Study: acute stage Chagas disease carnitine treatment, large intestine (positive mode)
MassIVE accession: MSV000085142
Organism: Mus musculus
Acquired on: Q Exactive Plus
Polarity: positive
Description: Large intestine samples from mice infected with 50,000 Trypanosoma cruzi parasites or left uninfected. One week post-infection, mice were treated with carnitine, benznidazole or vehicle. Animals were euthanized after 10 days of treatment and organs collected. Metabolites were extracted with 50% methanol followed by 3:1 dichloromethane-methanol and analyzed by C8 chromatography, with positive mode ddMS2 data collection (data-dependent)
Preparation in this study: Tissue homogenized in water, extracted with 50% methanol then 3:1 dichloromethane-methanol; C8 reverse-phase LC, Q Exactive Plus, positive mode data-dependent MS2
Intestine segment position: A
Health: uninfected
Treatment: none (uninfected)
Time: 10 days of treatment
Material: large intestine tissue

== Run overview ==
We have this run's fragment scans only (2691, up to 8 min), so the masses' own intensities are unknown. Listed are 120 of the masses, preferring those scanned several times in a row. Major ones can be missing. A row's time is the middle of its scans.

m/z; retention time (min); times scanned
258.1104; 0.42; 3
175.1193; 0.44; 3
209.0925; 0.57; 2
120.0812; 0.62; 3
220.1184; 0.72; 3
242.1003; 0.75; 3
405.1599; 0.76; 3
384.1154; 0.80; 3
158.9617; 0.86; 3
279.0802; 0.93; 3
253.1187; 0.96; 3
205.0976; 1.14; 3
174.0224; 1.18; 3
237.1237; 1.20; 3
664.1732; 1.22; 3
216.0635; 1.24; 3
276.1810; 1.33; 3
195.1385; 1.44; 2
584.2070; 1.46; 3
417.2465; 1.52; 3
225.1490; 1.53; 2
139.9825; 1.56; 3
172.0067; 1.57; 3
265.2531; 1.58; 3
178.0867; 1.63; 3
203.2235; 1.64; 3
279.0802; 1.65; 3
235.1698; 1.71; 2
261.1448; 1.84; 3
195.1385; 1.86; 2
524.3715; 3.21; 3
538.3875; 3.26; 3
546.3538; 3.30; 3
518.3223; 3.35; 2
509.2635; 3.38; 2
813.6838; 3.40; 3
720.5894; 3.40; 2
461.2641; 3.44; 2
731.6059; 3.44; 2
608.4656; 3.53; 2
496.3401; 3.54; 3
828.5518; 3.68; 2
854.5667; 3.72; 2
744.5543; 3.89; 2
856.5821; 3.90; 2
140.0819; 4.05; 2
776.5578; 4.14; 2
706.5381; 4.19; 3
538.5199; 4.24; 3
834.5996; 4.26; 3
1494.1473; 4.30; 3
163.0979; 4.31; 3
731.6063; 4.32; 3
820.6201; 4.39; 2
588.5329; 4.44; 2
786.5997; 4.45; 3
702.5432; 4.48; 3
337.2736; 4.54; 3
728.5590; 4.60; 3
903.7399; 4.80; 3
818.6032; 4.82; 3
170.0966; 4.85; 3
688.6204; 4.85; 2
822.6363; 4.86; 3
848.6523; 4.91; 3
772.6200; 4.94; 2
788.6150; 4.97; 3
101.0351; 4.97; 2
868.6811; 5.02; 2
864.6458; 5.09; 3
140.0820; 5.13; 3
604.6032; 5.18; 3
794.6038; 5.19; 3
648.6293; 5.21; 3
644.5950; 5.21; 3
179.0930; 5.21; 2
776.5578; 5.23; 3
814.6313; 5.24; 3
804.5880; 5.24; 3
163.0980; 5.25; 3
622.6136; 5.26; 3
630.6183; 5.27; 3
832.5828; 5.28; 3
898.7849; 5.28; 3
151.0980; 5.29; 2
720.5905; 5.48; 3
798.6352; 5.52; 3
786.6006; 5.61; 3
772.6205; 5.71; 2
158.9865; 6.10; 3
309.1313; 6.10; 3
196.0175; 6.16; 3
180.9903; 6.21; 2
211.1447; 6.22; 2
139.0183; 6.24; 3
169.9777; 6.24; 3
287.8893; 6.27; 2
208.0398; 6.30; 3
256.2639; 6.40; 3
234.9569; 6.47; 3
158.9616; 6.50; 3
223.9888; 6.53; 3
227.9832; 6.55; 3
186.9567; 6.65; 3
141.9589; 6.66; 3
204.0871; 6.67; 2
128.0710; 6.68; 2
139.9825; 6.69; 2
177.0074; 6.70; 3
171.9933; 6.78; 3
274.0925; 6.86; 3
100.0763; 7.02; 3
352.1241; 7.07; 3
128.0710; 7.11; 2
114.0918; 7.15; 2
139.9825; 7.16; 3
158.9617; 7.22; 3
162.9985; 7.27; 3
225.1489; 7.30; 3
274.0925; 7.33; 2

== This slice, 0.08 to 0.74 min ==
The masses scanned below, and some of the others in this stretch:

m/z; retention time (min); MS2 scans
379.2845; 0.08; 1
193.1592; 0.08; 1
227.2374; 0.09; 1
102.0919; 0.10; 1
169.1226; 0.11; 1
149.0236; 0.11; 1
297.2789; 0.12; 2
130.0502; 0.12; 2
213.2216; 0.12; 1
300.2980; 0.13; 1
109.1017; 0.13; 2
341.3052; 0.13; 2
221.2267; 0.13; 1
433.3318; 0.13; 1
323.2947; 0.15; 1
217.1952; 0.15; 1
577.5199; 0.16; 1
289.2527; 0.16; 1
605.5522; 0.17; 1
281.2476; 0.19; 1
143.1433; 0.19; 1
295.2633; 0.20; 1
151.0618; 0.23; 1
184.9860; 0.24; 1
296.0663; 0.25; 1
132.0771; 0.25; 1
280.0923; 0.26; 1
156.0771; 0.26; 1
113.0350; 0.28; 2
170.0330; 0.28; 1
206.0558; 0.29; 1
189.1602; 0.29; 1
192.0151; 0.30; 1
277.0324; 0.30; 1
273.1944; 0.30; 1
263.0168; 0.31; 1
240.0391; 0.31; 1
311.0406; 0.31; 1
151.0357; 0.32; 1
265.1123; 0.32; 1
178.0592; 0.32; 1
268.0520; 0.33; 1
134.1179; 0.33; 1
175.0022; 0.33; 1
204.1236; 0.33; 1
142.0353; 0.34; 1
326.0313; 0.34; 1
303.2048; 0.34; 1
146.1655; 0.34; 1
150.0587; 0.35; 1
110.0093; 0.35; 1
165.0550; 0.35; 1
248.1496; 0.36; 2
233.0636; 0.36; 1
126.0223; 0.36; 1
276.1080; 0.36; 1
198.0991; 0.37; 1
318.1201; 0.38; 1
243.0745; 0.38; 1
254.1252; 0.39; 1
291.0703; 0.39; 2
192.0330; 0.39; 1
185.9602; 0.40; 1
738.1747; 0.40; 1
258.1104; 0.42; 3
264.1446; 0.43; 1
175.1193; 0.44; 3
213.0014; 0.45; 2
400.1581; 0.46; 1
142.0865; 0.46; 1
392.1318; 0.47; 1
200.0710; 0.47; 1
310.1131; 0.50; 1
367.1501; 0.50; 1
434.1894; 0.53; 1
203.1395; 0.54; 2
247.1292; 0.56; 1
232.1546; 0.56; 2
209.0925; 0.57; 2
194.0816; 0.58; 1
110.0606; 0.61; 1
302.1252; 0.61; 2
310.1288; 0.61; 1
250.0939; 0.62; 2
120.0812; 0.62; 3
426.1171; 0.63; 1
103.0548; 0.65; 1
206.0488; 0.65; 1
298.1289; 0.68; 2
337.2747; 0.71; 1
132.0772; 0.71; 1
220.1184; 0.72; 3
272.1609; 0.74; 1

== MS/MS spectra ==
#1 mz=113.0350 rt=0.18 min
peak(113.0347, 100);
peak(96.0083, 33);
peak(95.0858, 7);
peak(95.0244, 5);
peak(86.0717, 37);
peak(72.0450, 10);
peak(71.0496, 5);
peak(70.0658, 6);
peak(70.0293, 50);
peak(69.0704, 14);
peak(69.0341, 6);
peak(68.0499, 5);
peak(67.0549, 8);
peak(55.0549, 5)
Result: Likely Uracil, O=c1cc[nH]c(=O)[nH]1 (C4H4N2O2, [M+H]+).

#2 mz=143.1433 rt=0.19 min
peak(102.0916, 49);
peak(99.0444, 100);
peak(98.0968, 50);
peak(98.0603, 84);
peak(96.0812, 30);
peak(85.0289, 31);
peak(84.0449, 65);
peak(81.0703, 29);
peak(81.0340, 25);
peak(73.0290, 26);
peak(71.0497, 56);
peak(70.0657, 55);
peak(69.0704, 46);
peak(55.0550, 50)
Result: Fragments with one fitting formula: 98.0968 C6H12N+, 71.0497 C4H7O+, 70.0657 C4H8N+, 69.0704 C5H9+, 55.0550 C4H7+. Commonly read as 70.0657 (proline immonium), though other structures fit. Formula: undetermined. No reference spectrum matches.

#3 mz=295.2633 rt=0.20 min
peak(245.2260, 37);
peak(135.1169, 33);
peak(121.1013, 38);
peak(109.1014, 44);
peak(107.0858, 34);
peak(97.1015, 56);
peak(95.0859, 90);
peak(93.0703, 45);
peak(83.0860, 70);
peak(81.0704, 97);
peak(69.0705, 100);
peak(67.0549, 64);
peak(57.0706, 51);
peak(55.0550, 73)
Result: Tentatively the lipid FA 18:1;O methyl ester (C19H36O3, [M+H-H2O]+). Estimated probability 0.66.
Peak formulas, by exact mass: m/z 55.0550 C4H7+ | m/z 57.0706 C4H9+ | m/z 67.0549 C5H7+ | m/z 69.0705 C5H9+ | m/z 81.0704 C6H9+ | m/z 83.0860 C6H11+ | m/z 93.0703 C7H9+ | m/z 95.0859 C7H11+ | m/z 97.1015 C7H13+ loss of C12H22O2 | m/z 107.0858 C8H11+ loss of C11H24O2 | m/z 109.1014 C8H13+ loss of C11H22O2 | m/z 121.1013 C9H13+ loss of C10H22O2 | m/z 135.1169 C10H15+ loss of C9H20O2 | m/z 245.2260 C18H29+

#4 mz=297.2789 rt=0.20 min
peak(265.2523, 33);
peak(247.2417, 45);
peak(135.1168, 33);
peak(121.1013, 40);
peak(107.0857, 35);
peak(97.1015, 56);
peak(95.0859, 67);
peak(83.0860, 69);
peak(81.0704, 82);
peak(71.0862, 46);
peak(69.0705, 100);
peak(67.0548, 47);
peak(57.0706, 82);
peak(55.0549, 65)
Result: Tentatively the lipid FA 18:1 methyl ester (C19H36O2, [M+H]+). Estimated probability 0.64.
Peak formulas, by exact mass: m/z 55.0549 C4H7+ | m/z 57.0706 C4H9+ | m/z 67.0548 C5H7+ | m/z 69.0705 C5H9+ | m/z 71.0862 C5H11+ | m/z 81.0704 C6H9+ | m/z 83.0860 C6H11+ | m/z 95.0859 C7H11+ | m/z 97.1015 C7H13+ | m/z 107.0857 C8H11+ | m/z 121.1013 C9H13+ | m/z 135.1168 C10H15+ | m/z 247.2417 C18H31+ | m/z 265.2523 C18H33O+ loss of CH4O

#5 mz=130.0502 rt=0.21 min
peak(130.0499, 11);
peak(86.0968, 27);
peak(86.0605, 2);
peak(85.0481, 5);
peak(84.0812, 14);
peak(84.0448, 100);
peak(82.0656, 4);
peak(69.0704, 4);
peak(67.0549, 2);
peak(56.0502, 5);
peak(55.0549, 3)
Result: [M+H]+ of C5H7NO3; probably Pyroglutamic acid, O=C1CCC(C(=O)O)N1 or a near isomer. Estimated probability 0.77. Likely class: Carboxylic acids and derivatives.
Chance of each structure for C5H7NO3 [M+H]+: 0.38 Pyroglutamic acid, O=C1CCC(C(=O)O)N1 | 0.03 4-hydroxy-2,3-dihydro-1H-pyrrole-2-carboxylic acid, O=C(O)C1CC(O)=CN1 | 0.59 not listed
Peak formulas, by exact mass: m/z 56.0502 C3H6N+ loss of C2H2O3 | m/z 84.0448 C4H6NO+ loss of CH2O2 | m/z 130.0499 precursor

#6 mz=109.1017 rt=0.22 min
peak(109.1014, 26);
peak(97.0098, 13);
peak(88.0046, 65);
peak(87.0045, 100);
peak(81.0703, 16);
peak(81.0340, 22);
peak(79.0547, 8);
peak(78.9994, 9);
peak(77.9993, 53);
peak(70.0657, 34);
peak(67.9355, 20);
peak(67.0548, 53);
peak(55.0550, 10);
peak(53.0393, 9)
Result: Losses from the precursor: C2H4 to 81.0703, C3H6 to 67.0548. Fragments with one fitting formula: 81.0703 C6H9+, 79.0547 C6H7+, 67.0548 C5H7+, 55.0550 C4H7+, 53.0393 C4H5+. Formula: undetermined. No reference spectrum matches.

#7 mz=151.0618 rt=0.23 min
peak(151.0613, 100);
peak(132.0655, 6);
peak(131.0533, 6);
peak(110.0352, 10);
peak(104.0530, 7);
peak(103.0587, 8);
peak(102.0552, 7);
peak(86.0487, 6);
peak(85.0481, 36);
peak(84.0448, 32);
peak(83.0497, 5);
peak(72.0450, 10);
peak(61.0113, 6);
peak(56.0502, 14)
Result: Ion C6H7N4O+, likely [M+H]+ of C6H6N4O; structure open.

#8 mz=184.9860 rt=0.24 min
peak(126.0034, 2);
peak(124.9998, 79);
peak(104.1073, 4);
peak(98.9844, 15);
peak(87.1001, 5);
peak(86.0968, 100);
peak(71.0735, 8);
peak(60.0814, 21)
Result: Likely inorganic or metal-containing ion. This scan alone may not settle the call. Estimated probability 0.78.

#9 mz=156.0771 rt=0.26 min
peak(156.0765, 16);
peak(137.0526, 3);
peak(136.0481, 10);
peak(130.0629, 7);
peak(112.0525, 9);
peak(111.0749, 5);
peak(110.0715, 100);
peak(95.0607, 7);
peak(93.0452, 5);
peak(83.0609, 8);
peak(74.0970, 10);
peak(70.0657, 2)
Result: C6H9N3O2, [M+H]+: histidine or an isomer (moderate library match). NC(Cc1cnc[nH]1)C(=O)O.
Peak formulas, by exact mass: m/z 83.0609 C4H7N2+ loss of C2H3NO2 | m/z 93.0452 C5H5N2+ loss of CH5NO2 | m/z 95.0607 C5H7N2+ loss of CH3NO2 | m/z 110.0715 C5H8N3+ loss of CH2O2 | m/z 156.0765 precursor

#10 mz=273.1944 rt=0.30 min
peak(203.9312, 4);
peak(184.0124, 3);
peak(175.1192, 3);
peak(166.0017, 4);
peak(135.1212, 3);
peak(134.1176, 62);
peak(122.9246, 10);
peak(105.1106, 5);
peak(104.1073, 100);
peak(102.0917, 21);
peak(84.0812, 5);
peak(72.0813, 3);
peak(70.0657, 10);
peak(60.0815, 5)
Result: Fragments with one fitting formula: 104.1073 C5H14NO+, 102.0917 C5H12NO+, 70.0657 C4H8N+. Commonly read as 104.1073 (choline), though other structures fit. Formula: undetermined. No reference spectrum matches.

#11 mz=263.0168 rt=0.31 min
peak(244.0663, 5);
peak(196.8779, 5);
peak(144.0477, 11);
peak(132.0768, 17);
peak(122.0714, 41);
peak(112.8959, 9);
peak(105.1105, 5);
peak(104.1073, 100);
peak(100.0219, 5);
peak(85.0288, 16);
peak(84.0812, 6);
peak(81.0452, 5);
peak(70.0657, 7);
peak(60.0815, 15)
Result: Fragments with one fitting formula: 85.0288 C4H5O2+, 81.0452 C4H5N2+, 60.0815 C3H10N+. Commonly read as 85.0288 (the acylcarnitine marker), though other structures fit. Formula: undetermined. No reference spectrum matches.

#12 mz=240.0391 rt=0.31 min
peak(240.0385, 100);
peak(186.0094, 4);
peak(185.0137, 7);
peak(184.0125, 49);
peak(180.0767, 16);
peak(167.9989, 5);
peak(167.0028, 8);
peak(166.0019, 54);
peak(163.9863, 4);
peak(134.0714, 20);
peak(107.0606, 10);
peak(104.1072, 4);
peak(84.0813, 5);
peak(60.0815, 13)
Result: Fragments with one fitting formula: 60.0815 C3H10N+. Formula: undetermined. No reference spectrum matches.

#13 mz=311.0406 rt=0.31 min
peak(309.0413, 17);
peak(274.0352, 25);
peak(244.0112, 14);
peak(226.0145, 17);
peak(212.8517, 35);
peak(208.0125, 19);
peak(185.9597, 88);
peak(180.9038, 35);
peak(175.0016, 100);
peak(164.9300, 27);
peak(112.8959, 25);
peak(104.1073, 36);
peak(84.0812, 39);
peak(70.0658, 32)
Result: Fragments with one fitting formula: 104.1073 C5H14NO+, 84.0812 C5H10N+, 70.0658 C4H8N+. Commonly read as 104.1073 (choline), 84.0812 (lysine or pipecolate immonium), 70.0658 (proline immonium), though other structures fit. Formula: undetermined. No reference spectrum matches.

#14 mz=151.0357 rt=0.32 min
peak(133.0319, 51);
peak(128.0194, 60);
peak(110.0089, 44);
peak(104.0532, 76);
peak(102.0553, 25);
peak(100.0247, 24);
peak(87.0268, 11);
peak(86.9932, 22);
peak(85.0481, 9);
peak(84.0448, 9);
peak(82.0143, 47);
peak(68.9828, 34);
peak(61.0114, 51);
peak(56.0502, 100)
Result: Fragments with one fitting formula: 84.0448 C4H6NO+. Formula: undetermined. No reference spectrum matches.

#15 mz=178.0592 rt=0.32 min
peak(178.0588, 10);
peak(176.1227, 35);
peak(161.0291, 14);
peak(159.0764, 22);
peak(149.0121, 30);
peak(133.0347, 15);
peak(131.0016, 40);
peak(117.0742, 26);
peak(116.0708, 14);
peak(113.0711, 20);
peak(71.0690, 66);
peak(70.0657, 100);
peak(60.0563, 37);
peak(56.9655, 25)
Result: Appears at about the same time as scan 9, and together they fit one molecule, C6H9N3O2, as [M+H]+ there and [M+Na]+ here. That would make the ion C6H9N3NaO2+.

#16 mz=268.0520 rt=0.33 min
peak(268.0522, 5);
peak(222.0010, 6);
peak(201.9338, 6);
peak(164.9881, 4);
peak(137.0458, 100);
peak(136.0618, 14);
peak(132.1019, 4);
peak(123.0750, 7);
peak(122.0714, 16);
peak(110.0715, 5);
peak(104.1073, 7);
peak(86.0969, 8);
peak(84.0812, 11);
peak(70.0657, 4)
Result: Formula: undetermined. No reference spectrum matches.

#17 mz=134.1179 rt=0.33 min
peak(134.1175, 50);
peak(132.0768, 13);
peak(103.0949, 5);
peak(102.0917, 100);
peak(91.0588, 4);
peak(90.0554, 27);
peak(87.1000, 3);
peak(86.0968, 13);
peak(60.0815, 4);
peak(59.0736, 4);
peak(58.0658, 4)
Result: Ion C6H16NO2+, likely [M]+ of C6H16NO2; structure open. This scan alone may not settle the call. Estimated probability 0.70.
Chance of each structure for C6H16NO2 [M]+: 0.16 COC(O)C[N+](C)(C)C (in silico) | 0.84 not listed
Peak formulas, by exact mass: m/z 60.0815 C3H10N+ loss of C3H6O2 | m/z 86.0968 C5H12N+ loss of CH4O2 | m/z 90.0554 C3H8NO2+ loss of C3H8 | m/z 102.0917 C5H12NO+ loss of CH4O | m/z 134.1175 precursor

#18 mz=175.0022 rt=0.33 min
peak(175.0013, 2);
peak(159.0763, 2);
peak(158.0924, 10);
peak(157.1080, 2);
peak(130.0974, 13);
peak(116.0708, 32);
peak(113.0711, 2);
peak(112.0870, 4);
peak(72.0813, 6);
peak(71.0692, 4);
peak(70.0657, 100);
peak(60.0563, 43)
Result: Formula: undetermined. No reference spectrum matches.

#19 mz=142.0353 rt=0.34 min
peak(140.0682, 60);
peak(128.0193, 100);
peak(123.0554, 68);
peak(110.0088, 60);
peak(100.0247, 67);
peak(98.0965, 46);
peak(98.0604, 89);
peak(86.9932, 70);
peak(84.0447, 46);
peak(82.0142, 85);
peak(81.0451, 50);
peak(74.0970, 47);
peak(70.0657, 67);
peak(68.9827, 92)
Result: Losses from the precursor: CH4O to 110.0088, C2H2O to 100.0247, C2H4O2 to 82.0142. Formula: undetermined. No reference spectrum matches.

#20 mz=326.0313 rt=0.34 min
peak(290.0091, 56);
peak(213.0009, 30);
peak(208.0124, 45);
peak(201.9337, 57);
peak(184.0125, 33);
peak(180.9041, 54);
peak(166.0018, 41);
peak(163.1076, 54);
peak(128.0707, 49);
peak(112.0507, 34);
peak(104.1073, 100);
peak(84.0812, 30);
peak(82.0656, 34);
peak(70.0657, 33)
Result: Fragments with one fitting formula: 112.0507 C4H6N3O+, 104.1073 C5H14NO+, 84.0812 C5H10N+, 82.0656 C5H8N+, 70.0657 C4H8N+. Commonly read as 104.1073 (choline), 84.0812 (lysine or pipecolate immonium), 70.0657 (proline immonium), though other structures fit. Formula: undetermined. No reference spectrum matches.

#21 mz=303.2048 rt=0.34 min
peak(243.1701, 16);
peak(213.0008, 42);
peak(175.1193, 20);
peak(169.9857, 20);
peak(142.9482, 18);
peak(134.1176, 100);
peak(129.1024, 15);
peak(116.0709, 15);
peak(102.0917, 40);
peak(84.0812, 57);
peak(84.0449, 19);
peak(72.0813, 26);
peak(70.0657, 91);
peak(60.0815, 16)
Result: Fragments with one fitting formula: 134.1176 C6H16NO2+, 116.0709 C5H10NO2+, 102.0917 C5H12NO+, 84.0812 C5H10N+, 84.0449 C4H6NO+, 72.0813 C4H10N+, 70.0657 C4H8N+, 60.0815 C3H10N+. Commonly read as 84.0812 (lysine or pipecolate immonium), 84.0449 (glutamate or glutamine fragment), 70.0657 (proline immonium), though other structures fit. Formula: undetermined. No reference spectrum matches.

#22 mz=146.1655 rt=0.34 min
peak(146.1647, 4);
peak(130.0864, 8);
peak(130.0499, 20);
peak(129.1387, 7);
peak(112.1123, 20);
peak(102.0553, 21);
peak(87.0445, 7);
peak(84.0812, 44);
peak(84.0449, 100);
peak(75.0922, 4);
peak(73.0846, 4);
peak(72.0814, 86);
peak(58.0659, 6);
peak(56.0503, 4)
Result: The ion is C7H20N3+. Some main peaks are unassigned, so the spectrum may be mixed.

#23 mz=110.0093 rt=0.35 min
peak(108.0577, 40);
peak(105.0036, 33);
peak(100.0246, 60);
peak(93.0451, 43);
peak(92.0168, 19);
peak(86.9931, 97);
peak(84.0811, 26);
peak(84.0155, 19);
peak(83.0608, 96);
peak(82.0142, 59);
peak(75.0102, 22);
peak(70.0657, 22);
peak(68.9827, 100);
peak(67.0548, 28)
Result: Likely magnesium adduct ion: MgC3H4NO2+. Estimated probability 0.80.

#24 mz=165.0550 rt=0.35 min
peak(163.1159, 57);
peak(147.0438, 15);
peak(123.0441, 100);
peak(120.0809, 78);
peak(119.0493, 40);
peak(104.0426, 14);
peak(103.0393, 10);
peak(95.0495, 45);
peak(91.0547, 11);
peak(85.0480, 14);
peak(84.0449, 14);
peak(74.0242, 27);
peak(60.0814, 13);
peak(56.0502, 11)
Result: Losses from the precursor: H2O to 147.0438, C2H2O to 123.0441, CH2O2 to 119.0493, C2H2O3 to 91.0547. Fragments with one fitting formula: 95.0495 C6H7O+, 91.0547 C7H7+, 84.0449 C4H6NO+, 60.0814 C3H10N+, 56.0502 C3H6N+. Formula: undetermined. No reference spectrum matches.

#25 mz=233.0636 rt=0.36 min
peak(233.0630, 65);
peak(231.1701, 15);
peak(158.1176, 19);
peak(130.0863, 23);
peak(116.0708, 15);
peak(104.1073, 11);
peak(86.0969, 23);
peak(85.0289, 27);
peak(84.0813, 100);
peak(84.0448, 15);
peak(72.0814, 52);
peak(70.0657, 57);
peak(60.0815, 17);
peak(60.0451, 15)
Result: Fragments with one fitting formula: 84.0448 C4H6NO+, 70.0657 C4H8N+, 60.0451 C2H6NO+. Commonly read as 70.0657 (proline immonium), though other structures fit. Formula: undetermined. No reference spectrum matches.

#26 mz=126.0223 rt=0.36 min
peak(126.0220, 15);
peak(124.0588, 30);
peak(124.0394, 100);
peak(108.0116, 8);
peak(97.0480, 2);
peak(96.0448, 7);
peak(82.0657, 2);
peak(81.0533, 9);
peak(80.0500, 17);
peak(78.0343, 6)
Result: The ion is C2H8NO3S+. Some main peaks are unassigned, so the spectrum may be mixed.

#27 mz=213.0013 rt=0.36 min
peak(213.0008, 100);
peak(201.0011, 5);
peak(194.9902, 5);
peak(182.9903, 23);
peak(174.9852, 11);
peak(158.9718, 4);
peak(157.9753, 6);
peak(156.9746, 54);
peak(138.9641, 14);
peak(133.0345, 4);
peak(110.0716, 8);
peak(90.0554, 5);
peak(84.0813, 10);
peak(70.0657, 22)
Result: Losses from the precursor: CH2O to 182.9903. Formula: undetermined. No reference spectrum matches.

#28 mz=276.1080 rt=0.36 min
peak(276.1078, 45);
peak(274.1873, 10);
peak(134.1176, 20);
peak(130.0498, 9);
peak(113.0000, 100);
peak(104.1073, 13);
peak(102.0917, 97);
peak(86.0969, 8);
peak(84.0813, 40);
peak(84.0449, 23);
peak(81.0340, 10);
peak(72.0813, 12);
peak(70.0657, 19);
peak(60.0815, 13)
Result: Best ion formula, uncertain: C10H15N5NaO3+. This ion alone may not settle the call. Estimated probability 0.50.
Peak formulas, by exact mass: m/z 60.0815 C3H10N+ | m/z 70.0657 C4H8N+ | m/z 72.0813 C4H10N+ | m/z 81.0340 C5H5O+ loss of C5H10N5NaO2 | m/z 84.0449 C4H6NO+ loss of C6H9N4NaO2 | m/z 84.0813 C5H10N+ loss of C5H5N4NaO3 | m/z 86.0969 C5H12N+ loss of C5H3N4NaO3 | m/z 102.0917 C5H12NO+ loss of C5H3N4NaO2 | m/z 130.0498 C5H8NO3+ loss of C5H7N4Na | m/z 276.1078 precursor

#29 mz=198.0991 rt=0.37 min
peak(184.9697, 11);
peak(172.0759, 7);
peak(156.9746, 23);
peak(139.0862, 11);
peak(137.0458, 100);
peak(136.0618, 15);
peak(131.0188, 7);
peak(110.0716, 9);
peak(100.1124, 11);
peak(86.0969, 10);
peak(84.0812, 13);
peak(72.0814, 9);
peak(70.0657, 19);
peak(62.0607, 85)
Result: Fragments with one fitting formula: 110.0716 C5H8N3+, 86.0969 C5H12N+, 72.0814 C4H10N+, 70.0657 C4H8N+, 62.0607 C2H8NO+. Commonly read as 70.0657 (proline immonium), though other structures fit. Formula: undetermined. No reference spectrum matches.

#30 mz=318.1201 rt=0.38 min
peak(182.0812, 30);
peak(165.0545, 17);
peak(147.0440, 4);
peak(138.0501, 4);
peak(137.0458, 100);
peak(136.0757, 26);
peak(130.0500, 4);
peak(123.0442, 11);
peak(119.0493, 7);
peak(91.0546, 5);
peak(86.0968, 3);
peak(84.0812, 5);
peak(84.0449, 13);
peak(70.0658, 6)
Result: Fragments with one fitting formula: 84.0812 C5H10N+, 84.0449 C4H6NO+, 70.0658 C4H8N+. Formula candidates: C14H24NO3S2+, score 0.16. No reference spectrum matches.

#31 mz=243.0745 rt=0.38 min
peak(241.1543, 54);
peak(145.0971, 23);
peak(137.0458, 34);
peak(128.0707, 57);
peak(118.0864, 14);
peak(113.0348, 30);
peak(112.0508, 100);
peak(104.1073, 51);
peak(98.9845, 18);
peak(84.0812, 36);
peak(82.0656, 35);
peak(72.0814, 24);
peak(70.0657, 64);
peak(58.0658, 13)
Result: Best ion formula, uncertain: C11H12N2NaO3+. This ion alone may not settle the call. Estimated probability 0.54.
Peak formulas, by exact mass: m/z 58.0658 C3H8N+ loss of C8H4NNaO3 | m/z 70.0657 C4H8N+ loss of C7H4NNaO3 | m/z 82.0656 C5H8N+ loss of C6H4NNaO3 | m/z 84.0812 C5H10N+ loss of C6H2NNaO3 | m/z 113.0348 C4H5N2O2+ loss of C7H7NaO | m/z 128.0707 C6H10NO2+ loss of C5H2NNaO

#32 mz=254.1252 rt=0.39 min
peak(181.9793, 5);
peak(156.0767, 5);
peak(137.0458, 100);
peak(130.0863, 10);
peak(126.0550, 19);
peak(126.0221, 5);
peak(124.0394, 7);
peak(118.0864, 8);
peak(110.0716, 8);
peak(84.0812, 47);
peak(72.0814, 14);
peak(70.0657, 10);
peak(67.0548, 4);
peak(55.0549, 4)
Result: Tentatively Didanosine, O=c1nc[nH]c2c1ncn2C1CCC(CO)O1 (C10H12N4O3, [M+NH4]+). Estimated probability 0.65.
Chance of each structure for C10H12N4O3 [M+NH4]+: 0.65 Didanosine, O=c1nc[nH]c2c1ncn2C1CCC(CO)O1 | 0.35 not listed
Peak formulas, by exact mass: m/z 55.0549 C4H7+ loss of C6H9N5O3 | m/z 67.0548 C5H7+ loss of C5H9N5O3 | m/z 70.0657 C4H8N+ loss of C6H8N4O3 | m/z 72.0814 C4H10N+ loss of C6H6N4O3 | m/z 84.0812 C5H10N+ loss of C5H6N4O3 | m/z 110.0716 C5H8N3+ loss of C5H8N2O3 | m/z 118.0864 C5H12NO2+ loss of C5H4N4O | m/z 124.0394 C6H6NO2+ loss of C4H10N4O | m/z 126.0550 C6H8NO2+ loss of C4H8N4O | m/z 130.0863 C6H12NO2+ loss of C4H4N4O | m/z 137.0458 C5H5N4O+ loss of C5H11NO2 | m/z 156.0767 C6H10N3O2+ loss of C4H6N2O

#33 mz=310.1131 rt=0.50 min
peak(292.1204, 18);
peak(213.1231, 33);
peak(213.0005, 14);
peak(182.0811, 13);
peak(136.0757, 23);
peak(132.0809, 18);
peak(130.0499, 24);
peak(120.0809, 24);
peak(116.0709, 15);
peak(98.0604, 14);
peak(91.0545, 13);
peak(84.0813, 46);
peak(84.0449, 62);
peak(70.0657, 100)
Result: Ion C11H20NO9+, likely [M+H]+ of C11H19NO9; structure open. This scan alone may not settle the call. Estimated probability 0.88.
Peak formulas, by exact mass: m/z 70.0657 C4H8N+ | m/z 84.0449 C4H6NO+ | m/z 84.0813 C5H10N+ | m/z 91.0545 C7H7+ | m/z 98.0604 C5H8NO+ | m/z 116.0709 C5H10NO2+ loss of C6H10O7 | m/z 120.0809 C8H10N+ | m/z 130.0499 C5H8NO3+ loss of C6H12O6 | m/z 132.0809 C9H10N+ | m/z 136.0757 C8H10NO+ | m/z 182.0811 C9H12NO3+

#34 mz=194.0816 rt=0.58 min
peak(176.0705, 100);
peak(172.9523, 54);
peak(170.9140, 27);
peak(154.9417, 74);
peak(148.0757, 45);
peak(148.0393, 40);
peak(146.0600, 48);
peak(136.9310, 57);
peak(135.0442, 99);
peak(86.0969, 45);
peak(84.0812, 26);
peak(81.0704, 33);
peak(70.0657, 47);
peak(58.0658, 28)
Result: Best ion formula, uncertain: C10H12NO3+. Estimated probability 0.78.
Peak formulas, by exact mass: m/z 58.0658 C3H8N+ loss of C7H4O3 | m/z 70.0657 C4H8N+ loss of C6H4O3 | m/z 81.0704 C6H9+ loss of C4H3NO3 | m/z 135.0442 C8H7O2+ loss of C2H5NO | m/z 146.0600 C9H8NO+ loss of CH4O2 | m/z 148.0393 C8H6NO2+ loss of C2H6O | m/z 148.0757 C9H10NO+ loss of CH2O2 | m/z 176.0705 C10H10NO2+ loss of H2O

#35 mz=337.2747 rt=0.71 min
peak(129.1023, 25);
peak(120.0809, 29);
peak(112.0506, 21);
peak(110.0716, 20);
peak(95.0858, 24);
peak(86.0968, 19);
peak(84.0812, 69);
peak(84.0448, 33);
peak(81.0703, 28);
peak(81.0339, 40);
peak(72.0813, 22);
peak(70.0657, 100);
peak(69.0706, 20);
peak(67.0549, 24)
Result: Fragments with one fitting formula: 120.0809 C8H10N+, 112.0506 C4H6N3O+, 95.0858 C7H11+, 86.0968 C5H12N+, 84.0812 C5H10N+, 84.0448 C4H6NO+, 81.0703 C6H9+, 81.0339 C5H5O+, 72.0813 C4H10N+, 70.0657 C4H8N+, 69.0706 C5H9+, 67.0549 C5H7+. Commonly read as 120.0809 (phenylalanine immonium), 86.0968 (leucine or isoleucine immonium), 84.0812 (lysine or pipecolate immonium), though other structures fit. Formula: undetermined. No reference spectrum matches.

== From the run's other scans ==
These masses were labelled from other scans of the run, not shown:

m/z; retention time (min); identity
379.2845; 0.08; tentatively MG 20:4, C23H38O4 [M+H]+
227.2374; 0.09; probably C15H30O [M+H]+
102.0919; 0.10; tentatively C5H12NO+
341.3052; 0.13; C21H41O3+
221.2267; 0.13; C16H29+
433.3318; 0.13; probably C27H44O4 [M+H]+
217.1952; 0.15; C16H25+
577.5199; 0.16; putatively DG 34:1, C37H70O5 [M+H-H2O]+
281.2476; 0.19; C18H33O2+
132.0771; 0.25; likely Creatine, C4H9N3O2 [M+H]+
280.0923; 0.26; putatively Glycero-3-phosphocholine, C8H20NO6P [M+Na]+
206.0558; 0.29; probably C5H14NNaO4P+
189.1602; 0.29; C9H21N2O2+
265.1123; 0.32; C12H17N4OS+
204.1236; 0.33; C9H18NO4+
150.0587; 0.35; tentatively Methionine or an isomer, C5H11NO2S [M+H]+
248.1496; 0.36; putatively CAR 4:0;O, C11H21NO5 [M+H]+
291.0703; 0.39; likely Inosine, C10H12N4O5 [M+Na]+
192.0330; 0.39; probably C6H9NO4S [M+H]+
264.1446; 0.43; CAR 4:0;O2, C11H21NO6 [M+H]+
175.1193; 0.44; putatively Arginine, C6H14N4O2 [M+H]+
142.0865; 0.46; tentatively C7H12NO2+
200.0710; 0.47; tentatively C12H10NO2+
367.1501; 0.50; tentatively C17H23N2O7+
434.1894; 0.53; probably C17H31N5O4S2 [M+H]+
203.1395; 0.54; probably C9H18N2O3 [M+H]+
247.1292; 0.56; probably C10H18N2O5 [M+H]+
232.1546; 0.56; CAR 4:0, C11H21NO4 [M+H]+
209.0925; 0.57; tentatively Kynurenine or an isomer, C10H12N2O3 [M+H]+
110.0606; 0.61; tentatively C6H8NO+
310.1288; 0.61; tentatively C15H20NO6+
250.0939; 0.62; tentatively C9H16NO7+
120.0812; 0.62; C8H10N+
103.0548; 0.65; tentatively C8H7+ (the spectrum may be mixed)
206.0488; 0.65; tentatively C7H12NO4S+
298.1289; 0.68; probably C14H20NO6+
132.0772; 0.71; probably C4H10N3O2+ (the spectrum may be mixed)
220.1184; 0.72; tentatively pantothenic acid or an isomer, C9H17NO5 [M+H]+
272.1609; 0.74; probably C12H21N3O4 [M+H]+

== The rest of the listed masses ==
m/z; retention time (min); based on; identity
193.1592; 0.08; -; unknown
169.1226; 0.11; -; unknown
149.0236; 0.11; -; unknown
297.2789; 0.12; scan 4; tentatively FA 18:1 methyl ester, C19H36O2 [M+H]+
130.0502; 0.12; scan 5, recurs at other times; likely Pyroglutamic acid or an isomer, C5H7NO3 [M+H]+ (perhaps background, or a peak's tail)
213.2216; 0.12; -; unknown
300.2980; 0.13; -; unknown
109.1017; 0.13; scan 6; unknown
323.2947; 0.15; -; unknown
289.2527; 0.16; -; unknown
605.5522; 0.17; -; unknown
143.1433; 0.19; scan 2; unknown
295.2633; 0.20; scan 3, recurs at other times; tentatively FA 18:1;O methyl ester, C19H36O3 [M+H-H2O]+ (perhaps background, or a peak's tail)
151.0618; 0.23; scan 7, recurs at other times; probably C6H6N4O [M+H]+ (perhaps background, or a peak's tail)
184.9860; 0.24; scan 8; probably an inorganic or metal-containing ion
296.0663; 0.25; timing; probably [M+K]+ of the molecule that gives 280.0923 (putatively Glycero-3-phosphocholine)
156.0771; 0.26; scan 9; tentatively histidine or an isomer, C6H9N3O2 [M+H]+
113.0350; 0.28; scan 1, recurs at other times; likely Uracil, C4H4N2O2 [M+H]+ (perhaps background, or a peak's tail)
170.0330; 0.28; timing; probably [M+K]+ of the molecule that gives 132.0771 (likely Creatine)
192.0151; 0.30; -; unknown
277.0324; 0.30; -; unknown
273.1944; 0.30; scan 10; unknown
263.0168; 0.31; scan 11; unknown
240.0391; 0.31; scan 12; unknown
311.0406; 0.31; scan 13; unknown
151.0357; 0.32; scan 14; unknown
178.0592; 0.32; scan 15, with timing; probably [M+Na]+ of the molecule that gives 156.0771 (tentatively histidine or an isomer)
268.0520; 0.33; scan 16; unknown
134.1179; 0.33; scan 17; probably C6H16NO2 [M]+
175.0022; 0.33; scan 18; unknown
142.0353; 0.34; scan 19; unknown
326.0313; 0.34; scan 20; unknown
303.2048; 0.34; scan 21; unknown
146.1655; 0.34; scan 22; probably C7H20N3+ (the spectrum may be mixed)
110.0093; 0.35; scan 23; probably a magnesium adduct ion
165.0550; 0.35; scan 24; unknown
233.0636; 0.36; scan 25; unknown
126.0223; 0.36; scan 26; probably C2H8NO3S+ (the spectrum may be mixed)
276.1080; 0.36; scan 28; tentatively C10H15N5NaO3+
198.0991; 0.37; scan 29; unknown
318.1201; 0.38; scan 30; unknown
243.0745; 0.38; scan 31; tentatively C11H12N2NaO3+
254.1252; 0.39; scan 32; tentatively Didanosine, C10H12N4O3 [M+NH4]+
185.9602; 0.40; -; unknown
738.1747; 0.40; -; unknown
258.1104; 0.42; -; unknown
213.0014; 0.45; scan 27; unknown
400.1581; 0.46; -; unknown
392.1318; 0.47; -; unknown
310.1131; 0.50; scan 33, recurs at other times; probably C11H19NO9 [M+H]+ (perhaps background, or a peak's tail)
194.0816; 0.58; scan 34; tentatively C10H12NO3+
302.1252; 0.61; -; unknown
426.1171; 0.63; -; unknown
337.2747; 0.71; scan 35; unknown

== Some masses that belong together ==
- At 0.25 min, 2 masses probably come from one molecule, likely Creatine (C4H9N3O2): 132.0771 [M+H]+ and 170.0330 [M+K]+.
- At 0.26 min, 2 masses probably come from one molecule, putatively Glycero-3-phosphocholine (C8H20NO6P): 280.0923 [M+Na]+ and 296.0663 [M+K]+.
- At 0.26 min, 2 masses probably come from one molecule, tentatively histidine or an isomer (C6H9N3O2): 156.0771 [M+H]+ and 178.0592 [M+Na]+.